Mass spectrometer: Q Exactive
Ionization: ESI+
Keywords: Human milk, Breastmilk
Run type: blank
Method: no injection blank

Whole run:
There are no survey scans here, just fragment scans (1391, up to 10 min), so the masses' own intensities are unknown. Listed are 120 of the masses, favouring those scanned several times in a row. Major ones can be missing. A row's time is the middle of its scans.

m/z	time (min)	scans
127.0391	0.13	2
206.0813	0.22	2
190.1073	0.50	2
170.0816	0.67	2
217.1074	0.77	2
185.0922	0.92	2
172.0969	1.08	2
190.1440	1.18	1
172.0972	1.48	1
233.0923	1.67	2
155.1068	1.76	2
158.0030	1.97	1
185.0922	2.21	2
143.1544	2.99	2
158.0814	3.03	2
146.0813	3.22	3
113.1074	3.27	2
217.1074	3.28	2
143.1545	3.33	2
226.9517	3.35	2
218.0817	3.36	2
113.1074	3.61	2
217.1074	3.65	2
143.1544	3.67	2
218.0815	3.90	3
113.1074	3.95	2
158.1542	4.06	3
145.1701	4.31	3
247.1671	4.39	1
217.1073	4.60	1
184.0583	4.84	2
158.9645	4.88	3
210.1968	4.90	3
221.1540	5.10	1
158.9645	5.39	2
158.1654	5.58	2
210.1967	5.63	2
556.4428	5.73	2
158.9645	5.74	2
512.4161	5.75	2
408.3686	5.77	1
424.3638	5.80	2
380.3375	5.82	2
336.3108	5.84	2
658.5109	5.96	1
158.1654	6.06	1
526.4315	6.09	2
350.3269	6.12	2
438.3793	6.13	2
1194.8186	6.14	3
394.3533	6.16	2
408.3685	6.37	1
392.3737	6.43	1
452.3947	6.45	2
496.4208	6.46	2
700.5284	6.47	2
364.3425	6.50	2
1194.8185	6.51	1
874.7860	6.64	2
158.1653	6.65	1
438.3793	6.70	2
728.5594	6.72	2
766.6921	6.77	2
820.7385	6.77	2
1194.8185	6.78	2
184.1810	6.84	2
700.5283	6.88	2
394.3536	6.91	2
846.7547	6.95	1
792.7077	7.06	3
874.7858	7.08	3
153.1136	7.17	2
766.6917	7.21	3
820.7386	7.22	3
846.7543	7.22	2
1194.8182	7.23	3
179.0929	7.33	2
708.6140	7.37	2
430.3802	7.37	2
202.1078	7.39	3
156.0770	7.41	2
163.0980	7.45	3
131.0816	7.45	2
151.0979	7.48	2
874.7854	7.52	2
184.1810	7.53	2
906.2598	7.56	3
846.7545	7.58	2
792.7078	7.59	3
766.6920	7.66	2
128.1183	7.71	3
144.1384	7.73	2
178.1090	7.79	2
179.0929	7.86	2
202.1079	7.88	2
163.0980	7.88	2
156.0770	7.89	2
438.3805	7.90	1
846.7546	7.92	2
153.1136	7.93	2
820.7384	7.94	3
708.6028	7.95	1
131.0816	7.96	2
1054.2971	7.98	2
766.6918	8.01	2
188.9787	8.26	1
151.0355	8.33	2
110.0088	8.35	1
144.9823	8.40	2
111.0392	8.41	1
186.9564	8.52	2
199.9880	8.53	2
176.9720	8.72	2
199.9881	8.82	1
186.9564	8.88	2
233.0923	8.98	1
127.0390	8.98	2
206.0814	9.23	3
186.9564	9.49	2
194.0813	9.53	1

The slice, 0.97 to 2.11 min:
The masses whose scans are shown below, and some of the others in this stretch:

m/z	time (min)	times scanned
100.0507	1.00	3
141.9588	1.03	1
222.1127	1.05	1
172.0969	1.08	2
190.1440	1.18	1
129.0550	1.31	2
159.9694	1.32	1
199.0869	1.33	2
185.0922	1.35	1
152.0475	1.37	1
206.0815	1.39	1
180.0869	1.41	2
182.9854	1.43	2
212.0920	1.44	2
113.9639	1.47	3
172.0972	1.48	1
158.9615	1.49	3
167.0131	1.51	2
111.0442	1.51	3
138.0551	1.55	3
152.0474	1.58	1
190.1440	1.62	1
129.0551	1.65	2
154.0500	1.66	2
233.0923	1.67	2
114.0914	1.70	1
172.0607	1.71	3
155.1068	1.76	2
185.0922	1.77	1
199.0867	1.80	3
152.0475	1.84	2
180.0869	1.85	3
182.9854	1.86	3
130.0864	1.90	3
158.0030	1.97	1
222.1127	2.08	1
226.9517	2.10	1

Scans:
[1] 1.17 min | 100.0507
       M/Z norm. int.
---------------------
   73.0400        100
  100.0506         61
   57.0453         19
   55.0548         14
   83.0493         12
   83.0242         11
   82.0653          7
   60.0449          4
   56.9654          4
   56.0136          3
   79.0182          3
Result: C3H6N3O+; most likely C3H5N3O as [M+H]+. No structure assigned.
Assigned peaks:
57.0453 C2H5N2+ loss of HNCO
73.0400 C2H5N2O+ loss of HCN
83.0242 C3H3N2O+ loss of NH3
100.0506 C3H6N3O+ precursor
Chance of each structure for C3H5N3O [M+H]+:
cyanomethylurea, N#CCNC(N)=O, p=13%
5-amino-1H-imidazol-4-ol, Nc1[nH]cnc1O, p=7%
N=C1OC(=N)C1N (in silico), p=6%
4-amino-1,3-dihydroimidazol-2-one, Nc1c[nH]c(=O)[nH]1, p=5%
2,5-dihydro-1H-1,3,5-triazin-6-one, O=C1NC=NCN1, p=5%
other, p=64%

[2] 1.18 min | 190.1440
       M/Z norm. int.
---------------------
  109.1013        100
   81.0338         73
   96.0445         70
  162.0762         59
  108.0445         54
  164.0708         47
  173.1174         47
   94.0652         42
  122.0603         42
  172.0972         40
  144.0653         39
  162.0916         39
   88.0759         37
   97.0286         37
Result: The ion is C9H20NO3+.
Assigned peaks:
81.0338 C5H5O+
97.0286 C5H5O2+
109.1013 C8H13+
173.1174 C9H17O3+ loss of NH3

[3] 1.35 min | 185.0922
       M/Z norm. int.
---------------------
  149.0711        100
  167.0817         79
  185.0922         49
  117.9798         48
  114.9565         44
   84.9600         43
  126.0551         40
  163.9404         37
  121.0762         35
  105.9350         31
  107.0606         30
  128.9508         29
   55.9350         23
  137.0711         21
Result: The ion is C8H13N2O3+.

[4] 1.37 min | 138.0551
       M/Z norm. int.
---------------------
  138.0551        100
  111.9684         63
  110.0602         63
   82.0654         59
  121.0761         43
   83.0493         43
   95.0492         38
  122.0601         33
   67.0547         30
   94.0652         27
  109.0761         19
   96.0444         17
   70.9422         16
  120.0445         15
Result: The ion is C7H8NO2+.
Assigned peaks:
67.0547 C5H7+ loss of C2HNO2
82.0654 C5H8N+ loss of C2O2
83.0493 C5H7O+ loss of C2HNO
94.0652 C6H8N+ loss of CO2
95.0492 C6H7O+ loss of HNCO
96.0444 C5H6NO+ loss of C2H2O
110.0602 C6H8NO+ loss of CO
120.0445 C7H6NO+ loss of H2O
138.0551 C7H8NO2+ precursor

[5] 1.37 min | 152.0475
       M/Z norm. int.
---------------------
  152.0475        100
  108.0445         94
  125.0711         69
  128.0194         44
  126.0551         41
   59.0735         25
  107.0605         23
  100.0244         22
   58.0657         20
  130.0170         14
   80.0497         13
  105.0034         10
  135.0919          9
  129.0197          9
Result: Best ion formula, uncertain: C6H11KNO+. Another ion of the same compound would help confirm this. Some main peaks are unassigned, so the spectrum may be mixed.

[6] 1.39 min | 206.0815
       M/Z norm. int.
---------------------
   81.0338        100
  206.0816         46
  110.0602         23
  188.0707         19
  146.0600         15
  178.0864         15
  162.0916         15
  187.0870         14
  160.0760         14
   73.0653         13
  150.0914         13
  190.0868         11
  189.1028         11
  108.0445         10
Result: The ion is C11H12NO3+.
Assigned peaks:
81.0338 C5H5O+ loss of C6H7NO2
108.0445 C6H6NO+ loss of C5H6O2
110.0602 C6H8NO+ loss of C5H4O2
146.0600 C9H8NO+ loss of C2H4O2
150.0914 C9H12NO+ loss of C2O2
160.0760 C10H10NO+ loss of CH2O2
162.0916 C10H12NO+ loss of CO2
178.0864 C10H12NO2+ loss of CO
188.0707 C11H10NO2+ loss of H2O
206.0816 C11H12NO3+ precursor

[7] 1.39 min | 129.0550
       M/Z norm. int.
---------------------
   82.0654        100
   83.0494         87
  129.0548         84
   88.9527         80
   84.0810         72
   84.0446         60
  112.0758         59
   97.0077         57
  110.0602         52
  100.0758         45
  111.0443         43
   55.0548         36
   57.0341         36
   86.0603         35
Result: Precursor loses H2O to 111.0443, CH2O2 to 83.0494, C2H2O3 to 55.0548. By mass alone: 111.0443 C6H7O2+, 84.0446 C4H6NO+, 83.0494 C5H7O+, 57.0341 C3H5O+. Commonly read as 84.0446 (glutamate or glutamine fragment), though other structures fit. Formula: undetermined. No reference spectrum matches.

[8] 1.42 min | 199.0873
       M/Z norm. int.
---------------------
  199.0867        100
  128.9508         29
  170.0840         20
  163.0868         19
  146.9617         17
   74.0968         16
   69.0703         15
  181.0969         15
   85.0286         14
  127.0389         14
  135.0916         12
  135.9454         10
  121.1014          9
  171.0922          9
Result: Precursor loses CO to 171.0922. By mass alone: 171.0922 C11H11N2+, 135.0916 C8H11N2+, 121.1014 C9H13+, 69.0703 C5H9+. Formula: undetermined. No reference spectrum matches.

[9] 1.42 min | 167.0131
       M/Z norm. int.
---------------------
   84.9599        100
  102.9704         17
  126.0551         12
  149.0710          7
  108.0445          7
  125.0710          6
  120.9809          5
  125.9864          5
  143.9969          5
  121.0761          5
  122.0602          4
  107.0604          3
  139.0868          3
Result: Reads as calcium adduct ion (CaC5H7N2O2+).

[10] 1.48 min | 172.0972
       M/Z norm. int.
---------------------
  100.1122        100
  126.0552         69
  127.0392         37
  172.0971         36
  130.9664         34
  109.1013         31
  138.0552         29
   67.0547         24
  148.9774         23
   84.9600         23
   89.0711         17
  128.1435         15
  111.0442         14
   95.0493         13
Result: The ion is C8H14NO3+.
Assigned peaks:
67.0547 C5H7+ loss of C3H7NO3
95.0493 C6H7O+ loss of C2H7NO2
100.1122 C6H14N+ loss of C2O3
111.0442 C6H7O2+ loss of C2H7NO
126.0552 C6H8NO2+ loss of C2H6O
127.0392 C6H7O3+ loss of C2H7N
138.0552 C7H8NO2+
172.0971 C8H14NO3+ precursor

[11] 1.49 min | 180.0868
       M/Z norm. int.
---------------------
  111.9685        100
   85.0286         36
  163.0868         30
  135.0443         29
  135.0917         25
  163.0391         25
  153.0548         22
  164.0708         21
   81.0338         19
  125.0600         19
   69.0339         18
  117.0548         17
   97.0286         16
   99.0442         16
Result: Best ion formula, uncertain: C6H14NO5+. Some main peaks are unassigned, so the spectrum may be mixed.

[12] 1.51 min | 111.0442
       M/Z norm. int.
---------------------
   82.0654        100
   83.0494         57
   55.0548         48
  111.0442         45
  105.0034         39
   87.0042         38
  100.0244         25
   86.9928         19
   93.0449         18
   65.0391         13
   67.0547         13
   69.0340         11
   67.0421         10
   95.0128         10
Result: C6H7O2+; most likely C6H6O2 as [M+H]+. No structure assigned.

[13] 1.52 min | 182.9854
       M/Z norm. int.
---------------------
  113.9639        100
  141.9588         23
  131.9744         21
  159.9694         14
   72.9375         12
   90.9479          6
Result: Likely inorganic or metal-containing ion.

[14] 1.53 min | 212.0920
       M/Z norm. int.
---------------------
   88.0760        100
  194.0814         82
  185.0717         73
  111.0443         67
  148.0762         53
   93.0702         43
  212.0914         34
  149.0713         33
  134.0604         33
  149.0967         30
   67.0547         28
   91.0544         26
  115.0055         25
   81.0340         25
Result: Precursor loses H2O to 194.0814, CH2O2 + H2O to 148.0762. By mass alone: 149.0967 C10H13O+, 111.0443 C6H7O2+, 93.0702 C7H9+, 91.0544 C7H7+, 88.0760 C4H10NO+, 81.0340 C5H5O+, 67.0547 C5H7+. Commonly read as 91.0544 (benzyl or tropylium), though other structures fit. Formula: undetermined. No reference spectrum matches.

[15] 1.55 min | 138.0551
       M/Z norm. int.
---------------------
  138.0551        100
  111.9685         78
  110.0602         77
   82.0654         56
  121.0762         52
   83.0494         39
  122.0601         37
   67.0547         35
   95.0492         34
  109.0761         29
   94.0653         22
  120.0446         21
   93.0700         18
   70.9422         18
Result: The ion is C7H8NO2+.
Assigned peaks:
67.0547 C5H7+ loss of C2HNO2
82.0654 C5H8N+ loss of C2O2
83.0494 C5H7O+ loss of C2HNO
94.0653 C6H8N+ loss of CO2
95.0492 C6H7O+ loss of HNCO
110.0602 C6H8NO+ loss of CO
120.0446 C7H6NO+ loss of H2O
138.0551 C7H8NO2+ precursor

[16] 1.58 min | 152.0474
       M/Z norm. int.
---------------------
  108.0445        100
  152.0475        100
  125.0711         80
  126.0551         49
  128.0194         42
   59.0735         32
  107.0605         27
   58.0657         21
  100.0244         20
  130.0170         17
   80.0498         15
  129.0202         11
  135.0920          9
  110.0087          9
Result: Best ion formula, uncertain: C6H11KNO+. Another ion of the same compound would help confirm this. Some main peaks are unassigned, so the spectrum may be mixed.

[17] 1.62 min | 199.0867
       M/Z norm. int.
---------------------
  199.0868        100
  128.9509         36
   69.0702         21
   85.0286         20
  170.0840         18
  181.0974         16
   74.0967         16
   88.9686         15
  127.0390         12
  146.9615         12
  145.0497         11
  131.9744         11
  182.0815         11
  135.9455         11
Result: By mass alone: 69.0702 C5H9+. Formula: undetermined. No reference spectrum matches.

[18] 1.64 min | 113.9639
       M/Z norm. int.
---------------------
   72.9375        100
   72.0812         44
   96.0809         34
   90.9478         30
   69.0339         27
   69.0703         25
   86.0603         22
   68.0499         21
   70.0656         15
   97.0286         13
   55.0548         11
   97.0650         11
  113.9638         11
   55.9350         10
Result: Reads as iron adduct ion (FeC2H4NO+). This scan alone may not settle the call.

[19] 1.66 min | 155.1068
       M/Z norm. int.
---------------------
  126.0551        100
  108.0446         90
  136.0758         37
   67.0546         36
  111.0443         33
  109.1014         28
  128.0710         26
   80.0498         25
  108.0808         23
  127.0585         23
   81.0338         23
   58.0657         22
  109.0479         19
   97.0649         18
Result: C9H15O2+; most likely C9H14O2 as [M+H]+. No structure assigned. Some main peaks are unassigned, so the spectrum may be mixed.

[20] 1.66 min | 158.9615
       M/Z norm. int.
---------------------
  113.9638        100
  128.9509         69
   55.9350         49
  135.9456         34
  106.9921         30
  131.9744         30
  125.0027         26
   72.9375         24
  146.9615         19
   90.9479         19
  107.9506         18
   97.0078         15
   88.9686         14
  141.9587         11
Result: Likely salt cluster ion.

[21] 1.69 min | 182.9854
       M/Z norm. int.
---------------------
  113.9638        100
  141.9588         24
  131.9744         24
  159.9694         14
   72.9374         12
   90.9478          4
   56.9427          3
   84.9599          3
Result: Likely inorganic or metal-containing ion.

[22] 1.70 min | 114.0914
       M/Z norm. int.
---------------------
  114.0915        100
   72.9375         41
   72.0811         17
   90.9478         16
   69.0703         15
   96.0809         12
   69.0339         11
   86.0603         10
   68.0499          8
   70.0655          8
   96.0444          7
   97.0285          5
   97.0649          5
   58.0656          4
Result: C6H12NO+; most likely C6H11NO as [M+H]+. No structure assigned.
Assigned peaks:
58.0656 C3H8N+ loss of C3H4O
68.0499 C4H6N+ loss of C2H6O
69.0339 C4H5O+ loss of C2H7N
69.0703 C5H9+ loss of CH3NO
70.0655 C4H8N+ loss of C2H4O
72.0811 C4H10N+ loss of C2H2O
86.0603 C4H8NO+ loss of C2H4
96.0809 C6H10N+ loss of H2O
97.0649 C6H9O+ loss of NH3
114.0915 C6H12NO+ precursor
Chance of each structure for C6H11NO [M+H]+:
Caprolactam, OC1=NCCCCC1, p=13%
3-iminohexan-2-one, CCCC(=N)C(C)=O, p=5%
other, p=82%

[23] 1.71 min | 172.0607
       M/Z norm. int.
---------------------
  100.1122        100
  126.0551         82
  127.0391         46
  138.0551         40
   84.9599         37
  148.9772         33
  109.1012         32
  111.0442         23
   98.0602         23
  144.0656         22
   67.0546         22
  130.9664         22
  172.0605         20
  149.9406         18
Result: The ion is C7H10NO4+. This scan alone may not settle the call.

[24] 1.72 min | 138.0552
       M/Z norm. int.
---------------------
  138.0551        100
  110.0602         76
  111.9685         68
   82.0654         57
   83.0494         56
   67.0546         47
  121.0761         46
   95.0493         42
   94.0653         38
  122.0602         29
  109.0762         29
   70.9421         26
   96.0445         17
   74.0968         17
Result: The ion is C7H8NO2+.
Assigned peaks:
67.0546 C5H7+ loss of C2HNO2
82.0654 C5H8N+ loss of C2O2
83.0494 C5H7O+ loss of C2HNO
94.0653 C6H8N+ loss of CO2
95.0493 C6H7O+ loss of HNCO
96.0445 C5H6NO+ loss of C2H2O
110.0602 C6H8NO+ loss of CO
138.0551 C7H8NO2+ precursor

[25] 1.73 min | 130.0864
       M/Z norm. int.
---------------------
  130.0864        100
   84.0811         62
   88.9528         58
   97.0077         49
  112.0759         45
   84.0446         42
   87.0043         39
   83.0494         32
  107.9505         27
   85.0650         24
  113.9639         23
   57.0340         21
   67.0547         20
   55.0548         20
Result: C6H12NO2+; most likely C6H11NO2 as [M+H]+. No structure assigned.
Assigned peaks:
55.0548 C4H7+ loss of C2H5NO2
57.0340 C3H5O+ loss of C3H7NO
67.0547 C5H7+ loss of CH5NO2
83.0494 C5H7O+ loss of CH5NO
84.0446 C4H6NO+ loss of C2H6O
84.0811 C5H10N+ loss of CH2O2
85.0650 C5H9O+ loss of CH3NO
112.0759 C6H10NO+ loss of H2O
130.0864 C6H12NO2+ precursor

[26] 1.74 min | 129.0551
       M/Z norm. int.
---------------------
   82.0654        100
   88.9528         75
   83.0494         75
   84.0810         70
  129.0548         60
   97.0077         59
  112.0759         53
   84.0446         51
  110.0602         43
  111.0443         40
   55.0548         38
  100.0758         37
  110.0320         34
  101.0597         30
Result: Precursor loses H2O to 111.0443, CO to 101.0597, CH2O2 to 83.0494, C2H2O3 to 55.0548. By mass alone: 111.0443 C6H7O2+, 101.0597 C5H9O2+, 84.0446 C4H6NO+, 83.0494 C5H7O+, 55.0548 C4H7+. Commonly read as 84.0446 (glutamate or glutamine fragment), though other structures fit. Formula: undetermined. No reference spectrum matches.

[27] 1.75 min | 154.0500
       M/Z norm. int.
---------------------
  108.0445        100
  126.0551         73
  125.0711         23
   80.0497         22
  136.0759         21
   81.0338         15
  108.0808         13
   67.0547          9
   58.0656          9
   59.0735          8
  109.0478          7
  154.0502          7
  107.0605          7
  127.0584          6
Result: C7H8NO3+; most likely C7H7NO3 as [M+H]+. No structure assigned.
Assigned peaks:
67.0547 C5H7+ loss of C2HNO3
80.0497 C5H6N+ loss of C2H2O3
81.0338 C5H5O+ loss of C2H3NO2
108.0445 C6H6NO+ loss of CH2O2
126.0551 C6H8NO2+ loss of CO
154.0502 C7H8NO3+ precursor

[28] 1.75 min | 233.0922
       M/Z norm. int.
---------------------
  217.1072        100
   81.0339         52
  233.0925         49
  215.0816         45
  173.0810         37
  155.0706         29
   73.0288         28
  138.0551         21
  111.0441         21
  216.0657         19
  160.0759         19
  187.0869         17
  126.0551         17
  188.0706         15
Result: The ion is C12H13N2O3+.
Assigned peaks:
73.0288 C3H5O2+ loss of C9H8N2O
81.0339 C5H5O+ loss of C7H8N2O2
111.0441 C6H7O2+ loss of C6H6N2O
126.0551 C6H8NO2+ loss of C6H5NO
138.0551 C7H8NO2+ loss of C5H5NO
155.0706 C8H11O3+ loss of C4H2N2
160.0759 C10H10NO+ loss of C2H3NO2
187.0869 C11H11N2O+ loss of CH2O2
188.0706 C11H10NO2+ loss of CH3NO
215.0816 C12H11N2O2+ loss of H2O
216.0657 C12H10NO3+ loss of NH3
233.0925 C12H13N2O3+ precursor

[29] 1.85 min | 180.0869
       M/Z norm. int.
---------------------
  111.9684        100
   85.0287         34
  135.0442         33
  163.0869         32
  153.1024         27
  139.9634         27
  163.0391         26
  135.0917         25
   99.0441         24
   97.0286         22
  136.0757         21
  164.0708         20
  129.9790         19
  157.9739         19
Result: Best ion formula, uncertain: C6H14NO5+. Some main peaks are unassigned, so the spectrum may be mixed.

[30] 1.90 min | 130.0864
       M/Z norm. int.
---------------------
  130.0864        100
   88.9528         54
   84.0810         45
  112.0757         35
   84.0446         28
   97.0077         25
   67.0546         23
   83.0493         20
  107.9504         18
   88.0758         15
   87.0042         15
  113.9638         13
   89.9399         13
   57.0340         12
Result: C6H12NO2+; most likely C6H11NO2 as [M+H]+. No structure assigned.
Assigned peaks:
57.0340 C3H5O+ loss of C3H7NO
67.0546 C5H7+ loss of CH5NO2
83.0493 C5H7O+ loss of CH5NO
84.0446 C4H6NO+ loss of C2H6O
84.0810 C5H10N+ loss of CH2O2
88.0758 C4H10NO+ loss of C2H2O
112.0757 C6H10NO+ loss of H2O
130.0864 C6H12NO2+ precursor

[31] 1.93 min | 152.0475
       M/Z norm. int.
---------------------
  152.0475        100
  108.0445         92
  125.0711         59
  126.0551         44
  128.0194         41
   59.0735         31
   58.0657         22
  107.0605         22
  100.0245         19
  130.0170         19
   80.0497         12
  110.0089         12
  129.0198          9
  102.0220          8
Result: Best ion formula, uncertain: C6H11KNO+. Another ion of the same compound would help confirm this. Some main peaks are unassigned, so the spectrum may be mixed.

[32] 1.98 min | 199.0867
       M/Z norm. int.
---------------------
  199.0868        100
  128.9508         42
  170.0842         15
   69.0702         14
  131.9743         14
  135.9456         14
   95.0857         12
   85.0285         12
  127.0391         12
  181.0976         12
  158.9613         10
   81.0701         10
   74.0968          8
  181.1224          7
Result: Best ion formula, uncertain: C12H11N2O+. This scan alone may not settle the call.

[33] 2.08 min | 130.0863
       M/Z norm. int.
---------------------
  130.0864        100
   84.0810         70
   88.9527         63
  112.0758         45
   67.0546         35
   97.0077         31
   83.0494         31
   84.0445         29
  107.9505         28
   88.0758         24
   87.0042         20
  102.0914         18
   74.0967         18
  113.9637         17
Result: The ion is C6H12NO2+.
Assigned peaks:
67.0546 C5H7+ loss of CH5NO2
74.0967 C4H12N+ loss of C2O2
83.0494 C5H7O+ loss of CH5NO
84.0445 C4H6NO+ loss of C2H6O
84.0810 C5H10N+ loss of CH2O2
88.0758 C4H10NO+ loss of C2H2O
102.0914 C5H12NO+ loss of CO
112.0758 C6H10NO+ loss of H2O
130.0864 C6H12NO2+ precursor

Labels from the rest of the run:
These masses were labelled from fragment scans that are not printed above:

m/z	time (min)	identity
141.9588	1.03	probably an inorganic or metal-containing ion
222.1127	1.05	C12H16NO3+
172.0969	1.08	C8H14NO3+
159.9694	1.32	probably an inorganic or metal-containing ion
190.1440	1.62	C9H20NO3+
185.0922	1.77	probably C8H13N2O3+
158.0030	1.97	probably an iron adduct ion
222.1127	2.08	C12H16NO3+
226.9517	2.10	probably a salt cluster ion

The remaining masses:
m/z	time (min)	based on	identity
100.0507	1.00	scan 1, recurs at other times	probably C3H5N3O [M+H]+ (perhaps background, or a peak's tail)
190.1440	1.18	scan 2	C9H20NO3+
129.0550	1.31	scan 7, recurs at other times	unassigned (perhaps background, or a peak's tail)
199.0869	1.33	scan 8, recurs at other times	unassigned (perhaps background, or a peak's tail)
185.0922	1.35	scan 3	probably C8H13N2O3+
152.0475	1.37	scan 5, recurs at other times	tentatively C6H11KNO+ (the spectrum may be mixed) (perhaps background, or a peak's tail)
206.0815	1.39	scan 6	C11H12NO3+
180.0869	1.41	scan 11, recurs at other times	tentatively C6H14NO5+ (the spectrum may be mixed) (perhaps background, or a peak's tail)
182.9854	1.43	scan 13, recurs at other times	probably an inorganic or metal-containing ion (perhaps background, or a peak's tail)
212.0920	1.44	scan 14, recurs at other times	unassigned (perhaps background, or a peak's tail)
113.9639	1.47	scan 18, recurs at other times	probably an iron adduct ion (perhaps background, or a peak's tail)
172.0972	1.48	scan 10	C8H14NO3+
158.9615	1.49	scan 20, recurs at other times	probably a salt cluster ion (perhaps background, or a peak's tail)
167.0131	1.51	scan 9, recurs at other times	probably a calcium adduct ion (perhaps background, or a peak's tail)
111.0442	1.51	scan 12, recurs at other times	probably C6H6O2 [M+H]+ (perhaps background, or a peak's tail)
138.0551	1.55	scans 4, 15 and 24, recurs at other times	C7H8NO2+ (perhaps background, or a peak's tail)
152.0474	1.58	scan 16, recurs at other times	tentatively C6H11KNO+ (the spectrum may be mixed) (perhaps background, or a peak's tail)
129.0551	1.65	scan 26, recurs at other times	unassigned (perhaps background, or a peak's tail)
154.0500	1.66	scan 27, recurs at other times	probably C7H7NO3 [M+H]+ (perhaps background, or a peak's tail)
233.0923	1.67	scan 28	C12H13N2O3+
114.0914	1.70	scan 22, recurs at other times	probably C6H11NO [M+H]+ (perhaps background, or a peak's tail)
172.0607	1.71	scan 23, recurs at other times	probably C7H10NO4+ (perhaps background, or a peak's tail)
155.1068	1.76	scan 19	probably C9H14O2 [M+H]+ (the spectrum may be mixed)
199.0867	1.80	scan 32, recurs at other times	tentatively C12H11N2O+ (perhaps background, or a peak's tail)
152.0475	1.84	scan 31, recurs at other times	tentatively C6H11KNO+ (the spectrum may be mixed) (perhaps background, or a peak's tail)
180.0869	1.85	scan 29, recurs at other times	tentatively C6H14NO5+ (the spectrum may be mixed) (perhaps background, or a peak's tail)
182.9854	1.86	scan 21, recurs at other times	probably an inorganic or metal-containing ion (perhaps background, or a peak's tail)
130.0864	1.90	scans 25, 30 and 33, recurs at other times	probably C6H11NO2 [M+H]+ (perhaps background, or a peak's tail)